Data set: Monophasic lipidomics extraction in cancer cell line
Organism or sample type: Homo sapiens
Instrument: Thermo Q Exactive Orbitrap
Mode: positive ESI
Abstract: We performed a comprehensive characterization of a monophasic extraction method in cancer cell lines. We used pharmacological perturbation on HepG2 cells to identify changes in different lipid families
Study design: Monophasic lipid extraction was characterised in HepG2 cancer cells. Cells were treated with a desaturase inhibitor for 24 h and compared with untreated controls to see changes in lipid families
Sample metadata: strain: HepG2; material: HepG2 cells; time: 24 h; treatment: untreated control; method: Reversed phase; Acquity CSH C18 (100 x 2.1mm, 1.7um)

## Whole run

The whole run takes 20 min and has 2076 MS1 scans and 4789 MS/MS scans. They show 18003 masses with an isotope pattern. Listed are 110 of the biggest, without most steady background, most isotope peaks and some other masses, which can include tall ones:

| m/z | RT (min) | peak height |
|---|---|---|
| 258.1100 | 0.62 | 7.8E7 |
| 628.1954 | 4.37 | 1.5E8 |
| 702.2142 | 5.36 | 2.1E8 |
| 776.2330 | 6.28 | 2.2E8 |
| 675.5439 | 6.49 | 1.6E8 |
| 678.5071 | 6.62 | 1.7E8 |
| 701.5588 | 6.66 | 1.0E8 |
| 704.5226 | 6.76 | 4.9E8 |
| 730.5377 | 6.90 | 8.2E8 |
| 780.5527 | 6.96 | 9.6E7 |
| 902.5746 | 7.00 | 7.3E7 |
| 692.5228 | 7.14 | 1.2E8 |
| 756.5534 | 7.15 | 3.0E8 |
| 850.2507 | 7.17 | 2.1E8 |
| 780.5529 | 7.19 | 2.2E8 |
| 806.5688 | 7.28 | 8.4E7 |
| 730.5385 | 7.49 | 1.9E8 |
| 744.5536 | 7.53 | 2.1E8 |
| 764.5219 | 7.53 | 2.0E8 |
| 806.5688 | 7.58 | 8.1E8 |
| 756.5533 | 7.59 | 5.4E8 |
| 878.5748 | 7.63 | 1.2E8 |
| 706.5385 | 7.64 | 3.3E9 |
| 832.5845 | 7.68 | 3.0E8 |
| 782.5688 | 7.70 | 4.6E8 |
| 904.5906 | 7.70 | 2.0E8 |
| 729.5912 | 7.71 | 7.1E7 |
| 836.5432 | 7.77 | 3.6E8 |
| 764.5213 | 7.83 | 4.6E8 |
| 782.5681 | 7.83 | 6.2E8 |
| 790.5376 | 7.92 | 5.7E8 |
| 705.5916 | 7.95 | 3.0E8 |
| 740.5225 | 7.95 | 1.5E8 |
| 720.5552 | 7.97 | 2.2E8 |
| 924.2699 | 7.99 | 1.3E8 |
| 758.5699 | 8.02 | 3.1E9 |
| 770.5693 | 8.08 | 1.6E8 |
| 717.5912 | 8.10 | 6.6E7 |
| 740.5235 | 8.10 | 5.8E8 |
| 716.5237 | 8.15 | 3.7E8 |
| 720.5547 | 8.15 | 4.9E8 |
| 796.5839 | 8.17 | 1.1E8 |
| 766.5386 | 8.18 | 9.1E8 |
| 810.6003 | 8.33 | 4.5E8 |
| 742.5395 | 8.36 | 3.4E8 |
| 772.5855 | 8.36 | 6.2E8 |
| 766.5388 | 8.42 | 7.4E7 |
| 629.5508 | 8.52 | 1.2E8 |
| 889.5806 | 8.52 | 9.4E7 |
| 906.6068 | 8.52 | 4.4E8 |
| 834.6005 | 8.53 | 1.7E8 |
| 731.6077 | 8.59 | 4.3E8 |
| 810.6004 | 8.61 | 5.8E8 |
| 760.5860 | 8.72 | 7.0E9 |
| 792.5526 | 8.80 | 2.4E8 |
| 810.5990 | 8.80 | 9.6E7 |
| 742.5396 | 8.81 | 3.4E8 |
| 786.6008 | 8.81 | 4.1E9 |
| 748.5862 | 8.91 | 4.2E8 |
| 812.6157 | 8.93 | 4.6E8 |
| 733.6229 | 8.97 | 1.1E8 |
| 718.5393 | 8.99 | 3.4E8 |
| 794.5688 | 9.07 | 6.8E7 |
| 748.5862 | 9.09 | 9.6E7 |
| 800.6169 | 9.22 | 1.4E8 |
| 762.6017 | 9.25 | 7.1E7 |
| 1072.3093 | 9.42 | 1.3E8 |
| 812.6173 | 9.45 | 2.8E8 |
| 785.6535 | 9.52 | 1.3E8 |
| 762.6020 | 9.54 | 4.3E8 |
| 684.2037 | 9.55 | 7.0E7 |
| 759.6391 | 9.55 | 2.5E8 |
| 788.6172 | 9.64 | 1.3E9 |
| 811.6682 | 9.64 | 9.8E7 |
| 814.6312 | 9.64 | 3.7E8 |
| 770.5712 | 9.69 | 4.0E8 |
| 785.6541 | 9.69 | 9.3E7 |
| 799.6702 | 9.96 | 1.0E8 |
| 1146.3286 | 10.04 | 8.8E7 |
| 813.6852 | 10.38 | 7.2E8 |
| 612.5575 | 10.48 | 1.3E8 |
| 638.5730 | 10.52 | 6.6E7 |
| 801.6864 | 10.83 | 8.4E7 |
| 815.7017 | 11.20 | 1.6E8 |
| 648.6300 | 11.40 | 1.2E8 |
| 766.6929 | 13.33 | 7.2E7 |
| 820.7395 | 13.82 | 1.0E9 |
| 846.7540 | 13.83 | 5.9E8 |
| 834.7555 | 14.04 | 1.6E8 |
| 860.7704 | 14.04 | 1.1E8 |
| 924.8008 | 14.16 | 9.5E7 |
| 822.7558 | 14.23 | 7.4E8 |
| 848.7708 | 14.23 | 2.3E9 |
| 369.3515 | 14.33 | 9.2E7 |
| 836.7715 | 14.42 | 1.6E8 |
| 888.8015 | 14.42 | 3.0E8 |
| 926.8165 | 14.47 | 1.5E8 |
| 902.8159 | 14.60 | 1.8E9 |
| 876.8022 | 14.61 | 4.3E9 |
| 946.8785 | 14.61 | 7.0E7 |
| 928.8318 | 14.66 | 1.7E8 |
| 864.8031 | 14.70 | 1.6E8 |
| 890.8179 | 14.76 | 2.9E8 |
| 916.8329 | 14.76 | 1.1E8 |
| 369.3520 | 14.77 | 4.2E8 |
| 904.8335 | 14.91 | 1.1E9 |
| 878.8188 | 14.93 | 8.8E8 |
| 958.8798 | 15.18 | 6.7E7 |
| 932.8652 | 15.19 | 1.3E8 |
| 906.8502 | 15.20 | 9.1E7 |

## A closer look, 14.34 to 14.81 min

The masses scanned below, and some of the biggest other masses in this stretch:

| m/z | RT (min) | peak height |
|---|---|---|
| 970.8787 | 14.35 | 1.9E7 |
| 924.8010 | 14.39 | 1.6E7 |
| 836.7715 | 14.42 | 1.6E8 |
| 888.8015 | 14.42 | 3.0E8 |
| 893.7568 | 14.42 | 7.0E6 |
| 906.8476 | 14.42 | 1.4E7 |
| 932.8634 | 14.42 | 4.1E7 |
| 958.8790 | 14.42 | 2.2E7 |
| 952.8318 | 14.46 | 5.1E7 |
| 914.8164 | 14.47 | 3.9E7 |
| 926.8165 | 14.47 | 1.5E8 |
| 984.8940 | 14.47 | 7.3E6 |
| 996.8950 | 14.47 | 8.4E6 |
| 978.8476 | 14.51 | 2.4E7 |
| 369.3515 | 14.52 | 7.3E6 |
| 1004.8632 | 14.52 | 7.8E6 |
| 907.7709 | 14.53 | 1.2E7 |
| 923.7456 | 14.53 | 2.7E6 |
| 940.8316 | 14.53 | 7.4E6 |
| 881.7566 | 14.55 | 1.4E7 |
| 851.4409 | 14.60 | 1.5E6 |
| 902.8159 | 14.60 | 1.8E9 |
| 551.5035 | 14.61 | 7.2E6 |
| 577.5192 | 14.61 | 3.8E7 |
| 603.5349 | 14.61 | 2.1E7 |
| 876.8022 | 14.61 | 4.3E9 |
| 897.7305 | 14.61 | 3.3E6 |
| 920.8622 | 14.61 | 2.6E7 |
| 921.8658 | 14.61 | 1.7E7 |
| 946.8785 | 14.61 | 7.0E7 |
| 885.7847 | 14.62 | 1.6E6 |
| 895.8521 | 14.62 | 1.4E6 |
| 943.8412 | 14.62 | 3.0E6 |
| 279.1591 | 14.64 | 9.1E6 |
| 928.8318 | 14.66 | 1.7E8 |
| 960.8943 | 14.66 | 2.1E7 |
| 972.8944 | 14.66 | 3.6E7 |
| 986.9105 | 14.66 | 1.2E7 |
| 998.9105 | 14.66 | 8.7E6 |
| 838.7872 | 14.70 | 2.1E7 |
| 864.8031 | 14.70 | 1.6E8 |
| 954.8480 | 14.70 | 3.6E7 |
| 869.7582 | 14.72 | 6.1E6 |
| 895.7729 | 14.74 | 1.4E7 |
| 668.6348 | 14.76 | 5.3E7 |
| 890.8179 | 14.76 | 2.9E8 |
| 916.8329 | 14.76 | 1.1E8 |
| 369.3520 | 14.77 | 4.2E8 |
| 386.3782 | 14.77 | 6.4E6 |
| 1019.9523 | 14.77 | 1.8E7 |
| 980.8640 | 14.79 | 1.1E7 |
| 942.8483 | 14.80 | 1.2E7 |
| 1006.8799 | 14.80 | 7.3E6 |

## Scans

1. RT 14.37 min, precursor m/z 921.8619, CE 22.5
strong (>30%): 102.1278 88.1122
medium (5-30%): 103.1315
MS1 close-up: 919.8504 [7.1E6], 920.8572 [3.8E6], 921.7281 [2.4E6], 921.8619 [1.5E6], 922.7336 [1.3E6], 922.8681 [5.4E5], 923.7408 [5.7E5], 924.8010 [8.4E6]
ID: Ion formula probably C57H113N2O6+. Another ion of the same compound would help confirm this. (p = 0.83) The spectrum may be mixed.
Assigned peaks:
- 102.1278: C6H16N+
- 88.1122: C5H14N+

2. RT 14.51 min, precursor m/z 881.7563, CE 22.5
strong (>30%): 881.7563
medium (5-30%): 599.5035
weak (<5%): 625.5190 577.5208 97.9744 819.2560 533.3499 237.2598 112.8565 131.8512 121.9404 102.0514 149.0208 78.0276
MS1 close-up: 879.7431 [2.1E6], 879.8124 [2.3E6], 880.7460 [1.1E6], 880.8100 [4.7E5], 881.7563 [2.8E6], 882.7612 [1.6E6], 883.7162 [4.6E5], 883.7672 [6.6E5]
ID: Ion C55H102NaO6+, likely [M+Na]+ of C55H102O6; structure open. This scan alone may not settle the call. (p = 0.74).
Assigned peaks:
- 881.7563: C55H102NaO6+ (precursor)
- 625.5190: C39H70NaO4+
- 577.5208: C37H69O4+
- 149.0208: C6H6NaO3+

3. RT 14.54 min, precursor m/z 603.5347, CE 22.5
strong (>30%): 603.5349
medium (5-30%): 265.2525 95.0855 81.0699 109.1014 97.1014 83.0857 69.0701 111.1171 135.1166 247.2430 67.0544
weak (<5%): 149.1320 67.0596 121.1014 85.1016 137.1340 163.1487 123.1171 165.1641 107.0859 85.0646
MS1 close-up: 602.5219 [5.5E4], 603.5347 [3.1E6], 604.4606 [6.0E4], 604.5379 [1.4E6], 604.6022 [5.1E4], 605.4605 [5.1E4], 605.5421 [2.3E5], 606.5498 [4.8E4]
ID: Composition C39H71O4+; not identified further. (p = 1.00).
Assigned peaks:
- 603.5349: C39H71O4+ (precursor)
- 265.2525: C18H33O+
- 247.2430: C18H31+
- 165.1641: C12H21+
- 163.1487: C12H19+
- 149.1320: C11H17+
- 135.1166: C10H15+
- 123.1171: C9H15+
- 121.1014: C9H13+
- 111.1171: C8H15+
- 109.1014: C8H13+
- 107.0859: C8H11+
- 97.1014: C7H13+
- 95.0855: C7H11+
- 85.1016: C6H13+
- 85.0646: C5H9O+
- 83.0857: C6H11+
- 81.0699: C6H9+
- 69.0701: C5H9+
- 67.0544: C5H7+

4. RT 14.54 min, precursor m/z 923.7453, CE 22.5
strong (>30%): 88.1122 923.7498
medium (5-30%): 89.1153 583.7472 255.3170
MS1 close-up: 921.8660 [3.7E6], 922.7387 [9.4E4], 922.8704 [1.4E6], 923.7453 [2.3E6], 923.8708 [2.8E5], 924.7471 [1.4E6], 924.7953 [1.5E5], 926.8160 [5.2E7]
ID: Composition C57H104KO6+; not identified further. Another ion of the same compound would help confirm this. Some main peaks are unassigned, so the spectrum may be mixed.

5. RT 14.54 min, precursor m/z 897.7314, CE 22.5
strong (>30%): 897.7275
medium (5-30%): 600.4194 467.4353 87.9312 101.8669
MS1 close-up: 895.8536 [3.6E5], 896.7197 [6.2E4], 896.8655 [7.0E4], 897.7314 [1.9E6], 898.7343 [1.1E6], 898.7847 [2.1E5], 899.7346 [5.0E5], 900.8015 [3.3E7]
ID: Composition C55H102KO6+; not identified further. Another ion of the same compound would help confirm this.

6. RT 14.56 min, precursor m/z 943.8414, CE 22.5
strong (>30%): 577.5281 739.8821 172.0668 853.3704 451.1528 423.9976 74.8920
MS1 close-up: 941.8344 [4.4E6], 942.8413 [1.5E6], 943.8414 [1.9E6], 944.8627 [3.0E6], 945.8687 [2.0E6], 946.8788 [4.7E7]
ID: Composition C59H111N2O6+; not identified further. Another ion of the same compound would help confirm this. Some main peaks are unassigned, so the spectrum may be mixed.

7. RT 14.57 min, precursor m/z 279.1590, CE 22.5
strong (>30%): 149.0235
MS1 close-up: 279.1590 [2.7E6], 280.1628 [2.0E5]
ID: Ion C16H23O4+, likely [M+H]+ of C16H22O4; structure open. (p = 0.77).
Possible structures for C16H22O4 [M+H]+ (probability):
- Dibutyl phthalate, CCCCOC(=O)c1ccccc1C(=O)OCCCC 44%
- Diisobutyl phthalate, CC(C)COC(=O)c1ccccc1C(=O)OCC(C)C 9%
- Butyl isobutyl phthalate, CCCCOC(=O)c1ccccc1C(=O)OCC(C)C 5%
- Octyl hydrogen phthalate, CCCCCCCCOC(=O)c1ccccc1C(=O)O 5%
- something else 37%
Assigned peaks:
- 149.0235: C8H5O3+

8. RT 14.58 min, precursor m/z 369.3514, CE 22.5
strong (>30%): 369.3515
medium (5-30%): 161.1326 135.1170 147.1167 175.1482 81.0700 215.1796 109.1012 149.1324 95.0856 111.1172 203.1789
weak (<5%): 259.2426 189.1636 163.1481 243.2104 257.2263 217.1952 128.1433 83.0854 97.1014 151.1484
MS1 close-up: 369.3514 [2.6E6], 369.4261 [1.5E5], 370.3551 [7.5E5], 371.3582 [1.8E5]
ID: Composition C27H45+; not identified further. May be an in-source fragment. (p = 1.00).
Assigned peaks:
- 369.3515: C27H45+ (precursor)
- 259.2426: C19H31+
- 257.2263: C19H29+
- 243.2104: C18H27+
- 217.1952: C16H25+
- 215.1796: C16H23+
- 203.1789: C15H23+
- 189.1636: C14H21+
- 175.1482: C13H19+
- 163.1481: C12H19+
- 161.1326: C12H17+
- 151.1484: C11H19+
- 149.1324: C11H17+
- 147.1167: C11H15+
- 135.1170: C10H15+
- 111.1172: C8H15+
- 109.1012: C8H13+
- 97.1014: C7H13+
- 95.0856: C7H11+
- 83.0854: C6H11+
- 81.0700: C6H9+

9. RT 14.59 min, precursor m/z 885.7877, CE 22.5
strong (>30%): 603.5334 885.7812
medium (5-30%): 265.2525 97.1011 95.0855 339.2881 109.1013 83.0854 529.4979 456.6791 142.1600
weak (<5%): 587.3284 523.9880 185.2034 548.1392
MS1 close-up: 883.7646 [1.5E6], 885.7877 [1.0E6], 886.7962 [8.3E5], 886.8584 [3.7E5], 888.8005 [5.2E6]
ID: Ion formula probably C57H105O6+.
Assigned peaks:
- 885.7812: C57H105O6+ (precursor)
- 603.5334: C39H71O4+
- 529.4979: C36H65O2+
- 339.2881: C21H39O3+
- 265.2525: C18H33O+
- 109.1013: C8H13+
- 97.1011: C7H13+
- 95.0855: C7H11+
- 83.0854: C6H11+

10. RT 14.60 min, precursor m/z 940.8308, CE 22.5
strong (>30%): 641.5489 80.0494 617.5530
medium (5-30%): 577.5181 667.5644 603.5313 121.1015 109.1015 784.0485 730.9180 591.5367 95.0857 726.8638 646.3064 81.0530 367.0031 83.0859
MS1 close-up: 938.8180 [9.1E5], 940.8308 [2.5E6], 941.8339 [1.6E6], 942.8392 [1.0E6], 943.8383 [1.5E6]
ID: Composition C60H110NO6+; not identified further. (p = 0.92).
Assigned peaks:
- 667.5644: C44H75O4+
- 641.5489: C42H73O4+
- 617.5530: C40H73O4+
- 603.5313: C39H71O4+
- 591.5367: C38H71O4+
- 577.5181: C37H69O4+
- 121.1015: C9H13+
- 109.1015: C8H13+
- 95.0857: C7H11+
- 83.0859: C6H11+

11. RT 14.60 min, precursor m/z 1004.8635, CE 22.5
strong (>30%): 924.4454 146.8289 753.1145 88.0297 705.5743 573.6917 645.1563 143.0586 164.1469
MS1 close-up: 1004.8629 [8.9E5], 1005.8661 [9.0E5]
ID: Ion formula probably C65H114NO6+. Some main peaks are unassigned, so the spectrum may be mixed.

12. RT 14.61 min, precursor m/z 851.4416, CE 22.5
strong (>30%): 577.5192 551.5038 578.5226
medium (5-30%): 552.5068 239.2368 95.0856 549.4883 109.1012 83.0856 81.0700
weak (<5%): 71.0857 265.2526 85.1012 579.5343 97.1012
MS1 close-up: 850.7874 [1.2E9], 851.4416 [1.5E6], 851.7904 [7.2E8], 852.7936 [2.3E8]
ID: By mass alone: 109.1012 C8H13+, 95.0856 C7H11+, 83.0856 C6H11+, 81.0700 C6H9+. No confident formula. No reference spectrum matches. The spectrum may be mixed.

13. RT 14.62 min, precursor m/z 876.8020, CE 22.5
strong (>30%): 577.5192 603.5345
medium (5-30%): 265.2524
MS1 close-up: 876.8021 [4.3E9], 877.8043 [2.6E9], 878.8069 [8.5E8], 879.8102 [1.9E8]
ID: [M+NH4]+ of TG 52:2, C55H102O6 (rule-based lipid annotation).
Assigned peaks:
- 603.5345: C39H71O4+
- 577.5192: C37H69O4+
- 265.2524: C18H33O+

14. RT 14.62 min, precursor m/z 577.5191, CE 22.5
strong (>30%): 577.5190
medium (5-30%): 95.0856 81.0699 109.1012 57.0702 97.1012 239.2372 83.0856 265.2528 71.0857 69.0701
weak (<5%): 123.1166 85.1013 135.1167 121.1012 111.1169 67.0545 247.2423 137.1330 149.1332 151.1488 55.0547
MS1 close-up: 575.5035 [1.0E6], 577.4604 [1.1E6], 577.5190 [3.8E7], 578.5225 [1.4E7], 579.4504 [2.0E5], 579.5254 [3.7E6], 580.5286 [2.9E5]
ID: Elutes with scan 13, whose fragments include this mass, so it may be a piece formed before the scan. From this scan alone: Composition C37H69O4+; not identified further. (p = 1.00). Class: Glycerolipids.
Assigned peaks:
- 577.5190: C37H69O4+ (precursor)
- 265.2528: C18H33O+
- 247.2423: C18H31+
- 239.2372: C16H31O+
- 151.1488: C11H19+
- 149.1332: C11H17+
- 137.1330: C10H17+
- 135.1167: C10H15+
- 123.1166: C9H15+
- 121.1012: C9H13+
- 111.1169: C8H15+
- 109.1012: C8H13+
- 97.1012: C7H13+
- 95.0856: C7H11+
- 85.1013: C6H13+
- 83.0856: C6H11+
- 81.0699: C6H9+
- 71.0857: C5H11+
- 69.0701: C5H9+
- 67.0545: C5H7+
- 57.0702: C4H9+
- 55.0547: C4H7+

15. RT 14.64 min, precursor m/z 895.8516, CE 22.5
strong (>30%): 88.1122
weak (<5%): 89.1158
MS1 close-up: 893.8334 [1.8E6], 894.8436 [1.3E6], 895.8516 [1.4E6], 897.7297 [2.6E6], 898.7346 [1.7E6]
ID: Ion formula probably C56H112NO6+. What was isolated is the M+1 isotope of that ion. (p = 0.84)

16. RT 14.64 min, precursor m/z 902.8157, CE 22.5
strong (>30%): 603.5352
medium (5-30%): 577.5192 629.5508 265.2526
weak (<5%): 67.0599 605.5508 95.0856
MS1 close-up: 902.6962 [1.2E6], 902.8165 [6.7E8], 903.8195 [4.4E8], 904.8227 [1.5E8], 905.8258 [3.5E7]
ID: triacylglycerol; TG 54:3; C57H104O6; [M+NH4]+.
Assigned peaks:
- 629.5508: C41H73O4+
- 605.5508: C39H73O4+
- 603.5352: C39H71O4+
- 577.5192: C37H69O4+
- 265.2526: C18H33O+
- 95.0856: C7H11+

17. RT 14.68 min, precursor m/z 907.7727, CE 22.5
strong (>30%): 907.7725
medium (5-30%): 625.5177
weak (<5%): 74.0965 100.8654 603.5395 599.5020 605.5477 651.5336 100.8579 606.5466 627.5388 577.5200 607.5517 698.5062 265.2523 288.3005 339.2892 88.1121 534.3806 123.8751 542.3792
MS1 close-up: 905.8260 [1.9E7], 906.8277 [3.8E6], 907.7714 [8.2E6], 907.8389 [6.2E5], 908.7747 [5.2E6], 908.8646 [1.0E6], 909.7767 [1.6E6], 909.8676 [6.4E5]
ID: Ion formula probably C57H104NaO6+.
Assigned peaks:
- 907.7725: C57H104NaO6+ (precursor)
- 651.5336: C41H72NaO4+
- 627.5388: C41H71O4+
- 339.2892: C21H39O3+
- 265.2523: C18H33O+

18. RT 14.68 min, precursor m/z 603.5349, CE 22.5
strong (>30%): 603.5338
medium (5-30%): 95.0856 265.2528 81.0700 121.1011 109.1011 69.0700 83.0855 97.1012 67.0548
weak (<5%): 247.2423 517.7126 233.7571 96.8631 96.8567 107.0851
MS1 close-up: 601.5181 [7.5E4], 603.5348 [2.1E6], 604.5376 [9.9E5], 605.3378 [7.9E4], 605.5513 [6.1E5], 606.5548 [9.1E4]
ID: Elutes with scan 13, whose fragments include this mass, so it may be a piece broken off in the ion source. From this scan alone: Ion C39H71O4+, likely [M+H-H2O]+ of C39H72O5; structure open. (p = 0.94).
Assigned peaks:
- 603.5338: C39H71O4+ (precursor)
- 265.2528: C18H33O+
- 247.2423: C18H31+
- 121.1011: C9H13+
- 109.1011: C8H13+
- 107.0851: C8H11+
- 97.1012: C7H13+
- 95.0856: C7H11+
- 83.0855: C6H11+
- 81.0700: C6H9+
- 69.0700: C5H9+
- 67.0548: C5H7+

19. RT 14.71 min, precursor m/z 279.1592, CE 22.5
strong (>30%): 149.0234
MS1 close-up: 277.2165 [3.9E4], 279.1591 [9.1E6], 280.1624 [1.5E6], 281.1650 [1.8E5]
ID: Ion C16H23O4+, likely [M+H]+ of C16H22O4; structure open. (p = 0.72). Class: Benzene and substituted derivatives.
Possible structures for C16H22O4 [M+H]+ (probability):
- Dibutyl phthalate, CCCCOC(=O)c1ccccc1C(=O)OCCCC 44%
- Diisobutyl phthalate, CC(C)COC(=O)c1ccccc1C(=O)OCC(C)C 8%
- Butyl isobutyl phthalate, CCCCOC(=O)c1ccccc1C(=O)OCC(C)C 7%
- Octyl hydrogen phthalate, CCCCCCCCOC(=O)c1ccccc1C(=O)O 6%
- something else 35%
Assigned peaks:
- 149.0234: C8H5O3+

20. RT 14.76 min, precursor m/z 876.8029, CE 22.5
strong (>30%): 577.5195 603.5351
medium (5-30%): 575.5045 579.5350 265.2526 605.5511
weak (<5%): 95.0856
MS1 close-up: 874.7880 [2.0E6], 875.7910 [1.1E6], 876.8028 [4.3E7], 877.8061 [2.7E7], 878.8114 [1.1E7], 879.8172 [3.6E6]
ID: Level 3: TG 52:2 | C55H102O6 | [M+NH4]+.
Assigned peaks:
- 605.5511: C39H73O4+
- 603.5351: C39H71O4+
- 579.5350: C37H71O4+
- 577.5195: C37H69O4+
- 575.5045: C37H67O4+
- 265.2526: C18H33O+
- 95.0856: C7H11+

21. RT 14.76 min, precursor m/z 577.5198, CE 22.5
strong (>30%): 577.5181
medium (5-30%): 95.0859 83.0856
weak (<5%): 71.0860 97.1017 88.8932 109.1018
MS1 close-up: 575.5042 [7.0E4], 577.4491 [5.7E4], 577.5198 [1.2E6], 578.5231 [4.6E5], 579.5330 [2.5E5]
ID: Comes out with scan 13, whose fragments include this mass, so it may be a piece formed before the scan. Going by this scan only: Composition C37H69O4+; not identified further. (p = 0.95). Class: Glycerolipids.
Assigned peaks:
- 577.5181: C37H69O4+ (precursor)
- 109.1018: C8H13+
- 97.1017: C7H13+
- 95.0859: C7H11+
- 83.0856: C6H11+
- 71.0860: C5H11+

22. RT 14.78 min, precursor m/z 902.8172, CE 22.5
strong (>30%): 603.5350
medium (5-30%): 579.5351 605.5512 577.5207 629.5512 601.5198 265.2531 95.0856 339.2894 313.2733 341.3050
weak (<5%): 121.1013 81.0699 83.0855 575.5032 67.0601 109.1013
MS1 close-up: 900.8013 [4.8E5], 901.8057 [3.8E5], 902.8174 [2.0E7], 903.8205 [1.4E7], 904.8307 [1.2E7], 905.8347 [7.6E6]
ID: triacylglycerol; TG 54:3; C57H104O6; [M+NH4]+.
Assigned peaks:
- 629.5512: C41H73O4+
- 605.5512: C39H73O4+
- 603.5350: C39H71O4+
- 601.5198: C39H69O4+
- 579.5351: C37H71O4+
- 577.5207: C37H69O4+
- 575.5032: C37H67O4+
- 341.3050: C21H41O3+
- 339.2894: C21H39O3+
- 313.2733: C19H37O3+
- 265.2531: C18H33O+
- 121.1013: C9H13+
- 109.1013: C8H13+
- 95.0856: C7H11+
- 83.0855: C6H11+
- 81.0699: C6H9+

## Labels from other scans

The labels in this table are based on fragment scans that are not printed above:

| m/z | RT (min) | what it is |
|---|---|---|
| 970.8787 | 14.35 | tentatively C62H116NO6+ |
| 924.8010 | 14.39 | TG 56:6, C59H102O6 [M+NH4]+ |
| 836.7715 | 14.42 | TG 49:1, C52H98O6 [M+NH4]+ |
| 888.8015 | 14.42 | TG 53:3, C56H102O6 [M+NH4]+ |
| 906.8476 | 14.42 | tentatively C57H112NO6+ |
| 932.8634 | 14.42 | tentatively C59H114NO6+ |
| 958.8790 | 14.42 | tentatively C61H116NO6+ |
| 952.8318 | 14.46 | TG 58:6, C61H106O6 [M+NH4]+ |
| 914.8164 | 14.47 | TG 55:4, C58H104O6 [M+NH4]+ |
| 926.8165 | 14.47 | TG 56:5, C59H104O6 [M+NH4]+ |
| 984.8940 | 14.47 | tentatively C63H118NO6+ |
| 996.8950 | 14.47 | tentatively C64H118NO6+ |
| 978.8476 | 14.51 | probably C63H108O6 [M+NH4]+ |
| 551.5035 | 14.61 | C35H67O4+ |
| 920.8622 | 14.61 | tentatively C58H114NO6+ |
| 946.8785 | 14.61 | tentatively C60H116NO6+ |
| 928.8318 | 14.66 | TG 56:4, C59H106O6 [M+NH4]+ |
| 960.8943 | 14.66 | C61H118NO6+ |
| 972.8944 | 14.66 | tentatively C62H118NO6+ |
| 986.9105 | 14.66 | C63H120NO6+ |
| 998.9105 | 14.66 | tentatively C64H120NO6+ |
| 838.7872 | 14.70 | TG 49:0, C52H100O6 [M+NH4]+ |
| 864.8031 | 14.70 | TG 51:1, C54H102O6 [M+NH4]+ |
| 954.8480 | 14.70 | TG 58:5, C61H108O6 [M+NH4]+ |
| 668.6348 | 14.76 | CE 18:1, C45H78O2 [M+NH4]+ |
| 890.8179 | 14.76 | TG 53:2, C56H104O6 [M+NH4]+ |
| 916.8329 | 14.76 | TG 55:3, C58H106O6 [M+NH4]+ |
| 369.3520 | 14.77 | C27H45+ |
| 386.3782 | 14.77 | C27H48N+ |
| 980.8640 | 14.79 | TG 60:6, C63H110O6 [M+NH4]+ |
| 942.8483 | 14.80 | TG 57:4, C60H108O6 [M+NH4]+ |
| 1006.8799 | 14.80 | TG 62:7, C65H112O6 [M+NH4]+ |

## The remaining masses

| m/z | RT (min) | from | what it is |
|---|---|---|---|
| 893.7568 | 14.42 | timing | probably [M+Na]+ of the molecule that gives 888.8015 (TG 53:3) |
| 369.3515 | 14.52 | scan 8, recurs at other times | C27H45+ (perhaps background, or a peak's tail) |
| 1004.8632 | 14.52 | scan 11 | tentatively C65H114NO6+ (the spectrum may be mixed) |
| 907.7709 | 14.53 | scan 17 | tentatively C57H104NaO6+ |
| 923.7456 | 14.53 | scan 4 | probably C57H104KO6+ (the spectrum may be mixed) |
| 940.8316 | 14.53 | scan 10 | C60H110NO6+ |
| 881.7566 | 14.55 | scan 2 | probably C55H102O6 [M+Na]+ |
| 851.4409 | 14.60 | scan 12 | unlabelled |
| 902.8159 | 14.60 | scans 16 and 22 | TG 54:3, C57H104O6 [M+NH4]+ |
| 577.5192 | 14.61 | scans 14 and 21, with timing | C37H69O4+, probably an in-source fragment of the molecule that gives 876.8022 (TG 52:2) |
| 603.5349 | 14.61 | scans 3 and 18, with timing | C39H71O4+, probably an in-source fragment of the molecule that gives 876.8022 (TG 52:2) |
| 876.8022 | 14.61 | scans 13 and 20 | TG 52:2, C55H102O6 [M+NH4]+ |
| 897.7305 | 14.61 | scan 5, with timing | probably [M+K]+ of the molecule that gives 876.8022 (TG 52:2) |
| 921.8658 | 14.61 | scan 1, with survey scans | probably an isotope peak of 920.8622, and not the ion that its scan alone suggests |
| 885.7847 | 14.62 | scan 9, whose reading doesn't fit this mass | unlabelled |
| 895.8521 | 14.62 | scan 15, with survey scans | probably an isotope peak of 894.8470 |
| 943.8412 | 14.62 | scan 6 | probably C59H111N2O6+ (the spectrum may be mixed) |
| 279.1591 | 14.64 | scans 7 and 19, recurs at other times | probably C16H22O4 [M+H]+ (perhaps background, or a peak's tail) |
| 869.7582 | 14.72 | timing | probably [M+Na]+ of the molecule that gives 864.8031 (TG 51:1) |
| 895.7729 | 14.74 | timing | probably [M+Na]+ of the molecule that gives 890.8179 (TG 53:2) |
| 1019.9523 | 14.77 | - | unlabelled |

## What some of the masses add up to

- At 14.42 min, 2 masses probably come from one molecule, TG 53:3 (C56H102O6): 888.8015 [M+NH4]+ and 893.7568 [M+Na]+.
- At 14.61 min, 4 masses probably come from one molecule, TG 52:2 (C55H102O6): 876.8022 [M+NH4]+, 897.7305 [M+K]+, 577.5192 fragment and 603.5349 fragment.
- At 14.70 min, 2 masses probably come from one molecule, TG 51:1 (C54H102O6): 864.8031 [M+NH4]+ and 869.7582 [M+Na]+.
- At 14.76 min, 2 masses probably come from one molecule, TG 53:2 (C56H104O6): 890.8179 [M+NH4]+ and 895.7729 [M+Na]+.